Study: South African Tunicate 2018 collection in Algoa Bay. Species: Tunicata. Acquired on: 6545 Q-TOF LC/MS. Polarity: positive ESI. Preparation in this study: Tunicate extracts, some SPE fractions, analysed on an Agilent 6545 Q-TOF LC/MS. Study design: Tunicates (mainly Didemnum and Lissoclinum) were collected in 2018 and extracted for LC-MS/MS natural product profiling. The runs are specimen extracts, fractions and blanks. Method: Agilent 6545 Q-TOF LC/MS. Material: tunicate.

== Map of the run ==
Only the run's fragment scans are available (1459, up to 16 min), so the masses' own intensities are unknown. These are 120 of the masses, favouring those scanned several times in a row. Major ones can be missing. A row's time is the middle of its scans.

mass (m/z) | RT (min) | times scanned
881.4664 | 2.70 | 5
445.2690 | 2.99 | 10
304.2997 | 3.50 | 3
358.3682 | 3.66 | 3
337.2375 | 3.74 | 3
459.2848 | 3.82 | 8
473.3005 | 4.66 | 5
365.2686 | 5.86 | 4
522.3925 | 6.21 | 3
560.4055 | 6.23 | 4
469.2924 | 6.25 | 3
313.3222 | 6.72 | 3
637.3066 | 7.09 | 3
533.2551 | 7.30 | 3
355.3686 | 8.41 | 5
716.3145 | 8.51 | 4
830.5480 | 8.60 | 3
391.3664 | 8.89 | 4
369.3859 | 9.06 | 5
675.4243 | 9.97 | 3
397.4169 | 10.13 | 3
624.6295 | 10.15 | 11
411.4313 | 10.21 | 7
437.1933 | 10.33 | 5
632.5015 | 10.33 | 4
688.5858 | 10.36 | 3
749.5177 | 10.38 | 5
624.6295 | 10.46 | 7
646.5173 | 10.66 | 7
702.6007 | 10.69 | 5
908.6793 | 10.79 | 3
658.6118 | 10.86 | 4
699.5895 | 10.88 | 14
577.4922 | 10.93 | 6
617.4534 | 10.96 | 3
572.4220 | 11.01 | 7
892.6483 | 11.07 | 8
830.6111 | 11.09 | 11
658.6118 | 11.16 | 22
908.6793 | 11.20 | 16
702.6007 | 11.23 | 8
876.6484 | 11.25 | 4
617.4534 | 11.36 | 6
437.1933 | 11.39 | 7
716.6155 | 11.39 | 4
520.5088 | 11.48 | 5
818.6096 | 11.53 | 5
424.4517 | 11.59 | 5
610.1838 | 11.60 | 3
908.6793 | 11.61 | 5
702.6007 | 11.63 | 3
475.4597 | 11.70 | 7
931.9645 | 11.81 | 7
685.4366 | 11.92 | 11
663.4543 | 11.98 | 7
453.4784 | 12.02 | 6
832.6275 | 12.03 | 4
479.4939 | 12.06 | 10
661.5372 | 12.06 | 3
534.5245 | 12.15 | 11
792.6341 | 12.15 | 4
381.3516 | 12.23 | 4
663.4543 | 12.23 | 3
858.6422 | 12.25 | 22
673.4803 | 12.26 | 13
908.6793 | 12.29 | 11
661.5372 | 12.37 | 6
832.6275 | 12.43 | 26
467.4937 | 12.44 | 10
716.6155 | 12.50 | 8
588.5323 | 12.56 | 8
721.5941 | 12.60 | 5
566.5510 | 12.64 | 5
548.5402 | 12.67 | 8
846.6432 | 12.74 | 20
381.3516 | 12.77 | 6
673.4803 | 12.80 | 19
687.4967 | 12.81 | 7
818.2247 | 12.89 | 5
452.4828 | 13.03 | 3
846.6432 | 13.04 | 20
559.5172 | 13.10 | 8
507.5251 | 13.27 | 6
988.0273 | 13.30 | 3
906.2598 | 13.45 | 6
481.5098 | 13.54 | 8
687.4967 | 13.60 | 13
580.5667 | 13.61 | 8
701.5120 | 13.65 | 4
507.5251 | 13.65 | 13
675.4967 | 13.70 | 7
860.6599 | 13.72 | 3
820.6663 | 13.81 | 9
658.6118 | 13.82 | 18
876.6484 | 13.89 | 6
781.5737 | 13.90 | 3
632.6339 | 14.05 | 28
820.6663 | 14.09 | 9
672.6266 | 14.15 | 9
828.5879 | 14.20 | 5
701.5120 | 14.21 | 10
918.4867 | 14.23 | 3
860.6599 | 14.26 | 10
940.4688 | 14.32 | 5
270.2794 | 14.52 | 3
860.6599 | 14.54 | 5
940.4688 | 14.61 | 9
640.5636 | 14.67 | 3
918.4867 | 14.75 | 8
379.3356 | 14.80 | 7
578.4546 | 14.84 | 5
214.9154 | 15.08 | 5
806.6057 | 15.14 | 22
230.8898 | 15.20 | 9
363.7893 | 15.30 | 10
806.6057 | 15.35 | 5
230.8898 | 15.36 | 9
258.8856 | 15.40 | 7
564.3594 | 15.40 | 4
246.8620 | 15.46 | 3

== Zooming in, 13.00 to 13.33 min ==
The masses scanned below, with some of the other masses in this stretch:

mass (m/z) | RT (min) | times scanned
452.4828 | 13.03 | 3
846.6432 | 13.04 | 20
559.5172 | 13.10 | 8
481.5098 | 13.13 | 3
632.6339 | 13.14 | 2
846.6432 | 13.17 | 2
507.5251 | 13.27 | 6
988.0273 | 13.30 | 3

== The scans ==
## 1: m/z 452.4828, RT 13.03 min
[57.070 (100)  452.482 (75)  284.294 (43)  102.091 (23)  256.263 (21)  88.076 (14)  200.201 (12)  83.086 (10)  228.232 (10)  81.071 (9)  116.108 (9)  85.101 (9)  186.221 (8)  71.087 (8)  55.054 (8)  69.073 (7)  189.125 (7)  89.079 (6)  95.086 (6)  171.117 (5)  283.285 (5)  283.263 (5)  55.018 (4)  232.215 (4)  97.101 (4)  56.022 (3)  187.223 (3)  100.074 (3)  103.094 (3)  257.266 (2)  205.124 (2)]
Ion C30H62NO+, likely [M+H]+ of C30H61NO; structure open. Class: Fatty Acyls. A better scan would help confirm this.
Structure candidates for C30H61NO [M+H]+, most likely first: triacontanamide, CCCCCCCCCCCCCCCCCCCCCCCCCCCCCC(N)=O (47%) | none of these (53%)
Assigned peaks: m/z 55.054 C4H7+ | m/z 57.070 C4H9+ | m/z 83.086 C6H11+ | m/z 85.101 C6H13+ | m/z 88.076 C4H10NO+ | m/z 95.086 C7H11+ | m/z 102.091 C5H12NO+ | m/z 116.108 C6H14NO+ | m/z 186.221 C12H28N+ | m/z 200.201 C12H26NO+ | m/z 228.232 C14H30NO+ | m/z 256.263 C16H34NO+ | m/z 284.294 C18H38NO+ | m/z 452.482 precursor

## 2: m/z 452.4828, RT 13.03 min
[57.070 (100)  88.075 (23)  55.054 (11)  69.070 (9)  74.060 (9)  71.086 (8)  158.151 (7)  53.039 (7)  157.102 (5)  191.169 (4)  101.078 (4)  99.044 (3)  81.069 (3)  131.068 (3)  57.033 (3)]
Ion formula C30H62NO+; adduct and structure open.
Assigned peaks: m/z 53.039 C4H5+ | m/z 55.054 C4H7+ | m/z 57.070 C4H9+ | m/z 69.070 C5H9+ | m/z 71.086 C5H11+ | m/z 74.060 C3H8NO+ | m/z 88.075 C4H10NO+

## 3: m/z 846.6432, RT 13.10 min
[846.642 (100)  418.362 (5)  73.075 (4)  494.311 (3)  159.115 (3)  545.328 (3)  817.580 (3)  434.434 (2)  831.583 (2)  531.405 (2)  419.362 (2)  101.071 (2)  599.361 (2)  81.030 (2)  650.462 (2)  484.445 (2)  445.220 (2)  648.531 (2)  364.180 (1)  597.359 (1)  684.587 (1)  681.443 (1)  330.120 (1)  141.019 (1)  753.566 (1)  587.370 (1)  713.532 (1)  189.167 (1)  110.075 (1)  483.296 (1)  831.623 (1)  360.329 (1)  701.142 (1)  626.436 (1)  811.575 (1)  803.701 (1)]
Neutral losses: C6H10O5 to 684.587. Fragments with one fitting formula: 141.019 C6H5O4+, 101.071 C4H9N2O+, 73.075 C3H9N2+.

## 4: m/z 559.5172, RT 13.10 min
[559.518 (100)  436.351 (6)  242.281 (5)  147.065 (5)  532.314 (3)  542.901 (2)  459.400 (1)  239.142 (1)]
Ion formula C34H68N2NaO2+; adduct and structure open. This ion alone may not settle the call.

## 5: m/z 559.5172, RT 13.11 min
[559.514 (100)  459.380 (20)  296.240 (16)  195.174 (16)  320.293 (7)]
Ion formula C34H68N2NaO2+; adduct and structure open. This ion alone may not settle the call.

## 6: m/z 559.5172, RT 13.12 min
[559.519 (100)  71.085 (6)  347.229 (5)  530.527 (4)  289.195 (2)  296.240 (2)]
Ion formula C34H68N2NaO2+; adduct and structure open. This ion alone may not settle the call.

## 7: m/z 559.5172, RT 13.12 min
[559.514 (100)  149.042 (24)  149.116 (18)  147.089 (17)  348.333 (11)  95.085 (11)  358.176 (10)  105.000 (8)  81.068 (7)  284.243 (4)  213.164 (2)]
Tentative composition C34H68N2NaO2+. This ion alone may not settle the call.

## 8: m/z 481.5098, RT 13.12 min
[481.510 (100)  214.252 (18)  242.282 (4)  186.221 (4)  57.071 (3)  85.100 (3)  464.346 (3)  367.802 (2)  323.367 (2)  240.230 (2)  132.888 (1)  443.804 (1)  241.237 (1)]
Ion C31H65N2O+, likely [M+H]+ of C31H64N2O; structure open. A better scan would help confirm this.
Structure candidates for C31H64N2O [M+H]+, most likely first: 1-dodecyl-3-octadecylurea, CCCCCCCCCCCCCCCCCCNC(=O)NCCCCCCCCCCCC (14%) | CCCCCCCCCCCCCCCCNC(=O)NCCCCCCCCCCCCCC (in silico) (7%) | none of these (79%)
Assigned peaks: m/z 186.221 C12H28N+ | m/z 214.252 C14H32N+ | m/z 323.367 C23H47+ | m/z 481.510 precursor

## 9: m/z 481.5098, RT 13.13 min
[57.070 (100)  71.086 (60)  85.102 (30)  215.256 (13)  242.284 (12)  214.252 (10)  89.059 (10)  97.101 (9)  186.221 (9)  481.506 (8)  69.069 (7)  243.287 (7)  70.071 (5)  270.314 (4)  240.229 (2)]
Ion C31H65N2O+, likely [M+H]+ of C31H64N2O; structure open.
Structure candidates for C31H64N2O [M+H]+, most likely first: 1-dodecyl-3-octadecylurea, CCCCCCCCCCCCCCCCCCNC(=O)NCCCCCCCCCCCC (16%) | CCCCCCCCCCCCCCCCNC(=O)NCCCCCCCCCCCCCC (in silico) (8%) | none of these (76%)
Assigned peaks: m/z 57.070 C4H9+ | m/z 69.069 C5H9+ | m/z 71.086 C5H11+ | m/z 85.102 C6H13+ | m/z 97.101 C7H13+ | m/z 186.221 C12H28N+ | m/z 214.252 C14H32N+ | m/z 242.284 C16H36N+ | m/z 270.314 C18H40N+ | m/z 481.506 precursor

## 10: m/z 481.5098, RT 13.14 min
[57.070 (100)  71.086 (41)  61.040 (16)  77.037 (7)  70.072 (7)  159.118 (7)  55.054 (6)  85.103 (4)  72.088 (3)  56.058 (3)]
Ion formula C31H65N2O+; adduct and structure open.
Assigned peaks: m/z 55.054 C4H7+ | m/z 57.070 C4H9+ | m/z 71.086 C5H11+

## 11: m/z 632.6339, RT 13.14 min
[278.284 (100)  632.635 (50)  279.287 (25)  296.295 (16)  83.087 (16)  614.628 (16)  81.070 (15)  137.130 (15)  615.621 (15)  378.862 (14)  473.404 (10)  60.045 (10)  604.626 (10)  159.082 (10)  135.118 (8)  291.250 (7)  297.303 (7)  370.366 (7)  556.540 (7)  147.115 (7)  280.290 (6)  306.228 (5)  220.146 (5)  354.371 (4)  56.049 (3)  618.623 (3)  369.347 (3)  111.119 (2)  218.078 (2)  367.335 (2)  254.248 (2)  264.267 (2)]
Tentative composition C42H82NO2+.
Assigned peaks: m/z 60.045 C2H6NO+ | m/z 81.070 C6H9+ | m/z 278.284 C19H36N+ | m/z 296.295 C19H38NO+ | m/z 370.366 C23H48NO2+ | m/z 632.635 precursor

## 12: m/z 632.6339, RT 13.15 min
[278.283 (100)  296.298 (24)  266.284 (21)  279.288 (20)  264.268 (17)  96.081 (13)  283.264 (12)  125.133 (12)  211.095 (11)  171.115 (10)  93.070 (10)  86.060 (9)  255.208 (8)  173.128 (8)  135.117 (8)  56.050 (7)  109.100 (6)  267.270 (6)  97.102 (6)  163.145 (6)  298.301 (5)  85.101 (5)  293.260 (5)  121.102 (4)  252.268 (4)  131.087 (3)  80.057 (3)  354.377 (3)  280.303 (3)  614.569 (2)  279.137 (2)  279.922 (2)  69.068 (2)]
Tentative composition C42H82NO2+. Class: Sphingolipids.
Assigned peaks: m/z 56.050 C3H6N+ | m/z 85.101 C6H13+ | m/z 86.060 C4H8NO+ | m/z 93.070 C7H9+ | m/z 96.081 C6H10N+ | m/z 97.102 C7H13+ | m/z 109.100 C8H13+ | m/z 121.102 C9H13+ | m/z 125.133 C9H17+ | m/z 135.117 C10H15+ | m/z 264.268 C18H34N+ | m/z 266.284 C18H36N+ | m/z 278.283 C19H36N+ | m/z 283.264 C18H35O2+

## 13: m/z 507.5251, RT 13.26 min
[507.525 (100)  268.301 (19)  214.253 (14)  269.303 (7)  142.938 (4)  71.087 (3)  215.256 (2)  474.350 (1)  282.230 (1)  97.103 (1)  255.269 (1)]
Ion C33H67N2O+, likely [M+H]+ of C33H66N2O; structure open. A better scan would help confirm this.
Structure candidates for C33H66N2O [M+H]+, most likely first: CCCCCCCCC=CCCCCCCCCNC(=O)NCCCCCCCCCCCCCC (in silico) (19%) | none of these (81%)
Assigned peaks: m/z 214.253 C14H32N+ | m/z 268.301 C18H38N+ | m/z 507.525 precursor

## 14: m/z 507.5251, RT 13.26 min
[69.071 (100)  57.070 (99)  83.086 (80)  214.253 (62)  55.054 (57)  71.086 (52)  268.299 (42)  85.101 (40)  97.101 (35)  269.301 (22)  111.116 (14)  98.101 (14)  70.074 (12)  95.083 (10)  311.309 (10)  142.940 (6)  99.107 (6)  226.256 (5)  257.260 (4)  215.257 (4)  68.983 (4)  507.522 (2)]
Ion C33H67N2O+, likely [M+H]+ of C33H66N2O; structure open.
Structure candidates for C33H66N2O [M+H]+, most likely first: CCCCCCCCC=CCCCCCCCCNC(=O)NCCCCCCCCCCCCCC (in silico) (21%) | none of these (79%)
Assigned peaks: m/z 55.054 C4H7+ | m/z 57.070 C4H9+ | m/z 69.071 C5H9+ | m/z 71.086 C5H11+ | m/z 83.086 C6H11+ | m/z 85.101 C6H13+ | m/z 97.101 C7H13+ | m/z 111.116 C8H15+ | m/z 214.253 C14H32N+ | m/z 268.299 C18H38N+ | m/z 507.522 precursor

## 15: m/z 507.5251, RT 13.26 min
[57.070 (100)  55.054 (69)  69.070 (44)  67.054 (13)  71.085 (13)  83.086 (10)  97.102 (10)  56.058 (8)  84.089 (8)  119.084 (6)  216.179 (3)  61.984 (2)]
Ion formula C33H67N2O+; adduct and structure open. A better scan would help confirm this.
Assigned peaks: m/z 55.054 C4H7+ | m/z 57.070 C4H9+ | m/z 67.054 C5H7+ | m/z 69.070 C5H9+ | m/z 71.085 C5H11+ | m/z 83.086 C6H11+ | m/z 97.102 C7H13+

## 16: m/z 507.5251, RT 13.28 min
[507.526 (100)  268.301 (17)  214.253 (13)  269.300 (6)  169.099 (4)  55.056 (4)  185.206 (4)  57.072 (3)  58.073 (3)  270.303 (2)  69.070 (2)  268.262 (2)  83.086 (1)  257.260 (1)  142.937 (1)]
Ion formula C33H67N2O+; adduct and structure open. A better scan would help confirm this.

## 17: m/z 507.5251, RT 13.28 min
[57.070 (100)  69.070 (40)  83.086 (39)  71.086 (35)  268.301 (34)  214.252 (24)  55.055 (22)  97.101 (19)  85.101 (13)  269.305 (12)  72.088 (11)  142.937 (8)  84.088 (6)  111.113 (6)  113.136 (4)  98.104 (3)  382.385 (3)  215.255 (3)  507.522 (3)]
Ion C33H67N2O+, likely [M+H]+ of C33H66N2O; structure open.
Structure candidates for C33H66N2O [M+H]+, most likely first: CCCCCCCCC=CCCCCCCCCNC(=O)NCCCCCCCCCCCCCC (in silico) (21%) | none of these (79%)
Assigned peaks: m/z 55.055 C4H7+ | m/z 57.070 C4H9+ | m/z 69.070 C5H9+ | m/z 71.086 C5H11+ | m/z 83.086 C6H11+ | m/z 85.101 C6H13+ | m/z 97.101 C7H13+ | m/z 214.252 C14H32N+ | m/z 268.301 C18H38N+ | m/z 507.522 precursor

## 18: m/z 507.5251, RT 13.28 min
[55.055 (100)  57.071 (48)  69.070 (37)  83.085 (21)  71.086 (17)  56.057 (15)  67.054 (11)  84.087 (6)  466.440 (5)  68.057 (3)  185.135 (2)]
Ion C33H67N2O+, likely [M+H]+ of C33H66N2O; structure open. A better scan would help confirm this.
Structure candidates for C33H66N2O [M+H]+, most likely first: CCCCCCCCC=CCCCCCCCCNC(=O)NCCCCCCCCCCCCCC (in silico) (18%) | none of these (82%)
Assigned peaks: m/z 55.055 C4H7+ | m/z 67.054 C5H7+ | m/z 69.070 C5H9+ | m/z 71.086 C5H11+ | m/z 83.085 C6H11+

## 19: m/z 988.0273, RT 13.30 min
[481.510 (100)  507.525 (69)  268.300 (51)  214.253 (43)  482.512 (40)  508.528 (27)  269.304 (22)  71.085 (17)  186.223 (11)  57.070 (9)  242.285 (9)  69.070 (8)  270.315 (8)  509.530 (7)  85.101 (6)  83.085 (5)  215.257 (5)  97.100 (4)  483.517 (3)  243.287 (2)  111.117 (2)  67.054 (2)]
Fragments with one fitting formula: 85.101 C6H13+, 71.085 C5H11+, 69.070 C5H9+, 57.070 C4H9+.

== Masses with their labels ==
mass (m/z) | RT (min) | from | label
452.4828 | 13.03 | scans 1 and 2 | probably C30H61NO [M+H]+
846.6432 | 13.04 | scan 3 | not assigned
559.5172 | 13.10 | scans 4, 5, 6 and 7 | probably C34H68N2NaO2+
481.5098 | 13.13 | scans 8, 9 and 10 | probably C31H64N2O [M+H]+
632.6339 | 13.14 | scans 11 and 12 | tentatively C42H82NO2+
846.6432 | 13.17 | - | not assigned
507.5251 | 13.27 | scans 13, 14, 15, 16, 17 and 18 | probably C33H66N2O [M+H]+
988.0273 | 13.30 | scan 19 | not assigned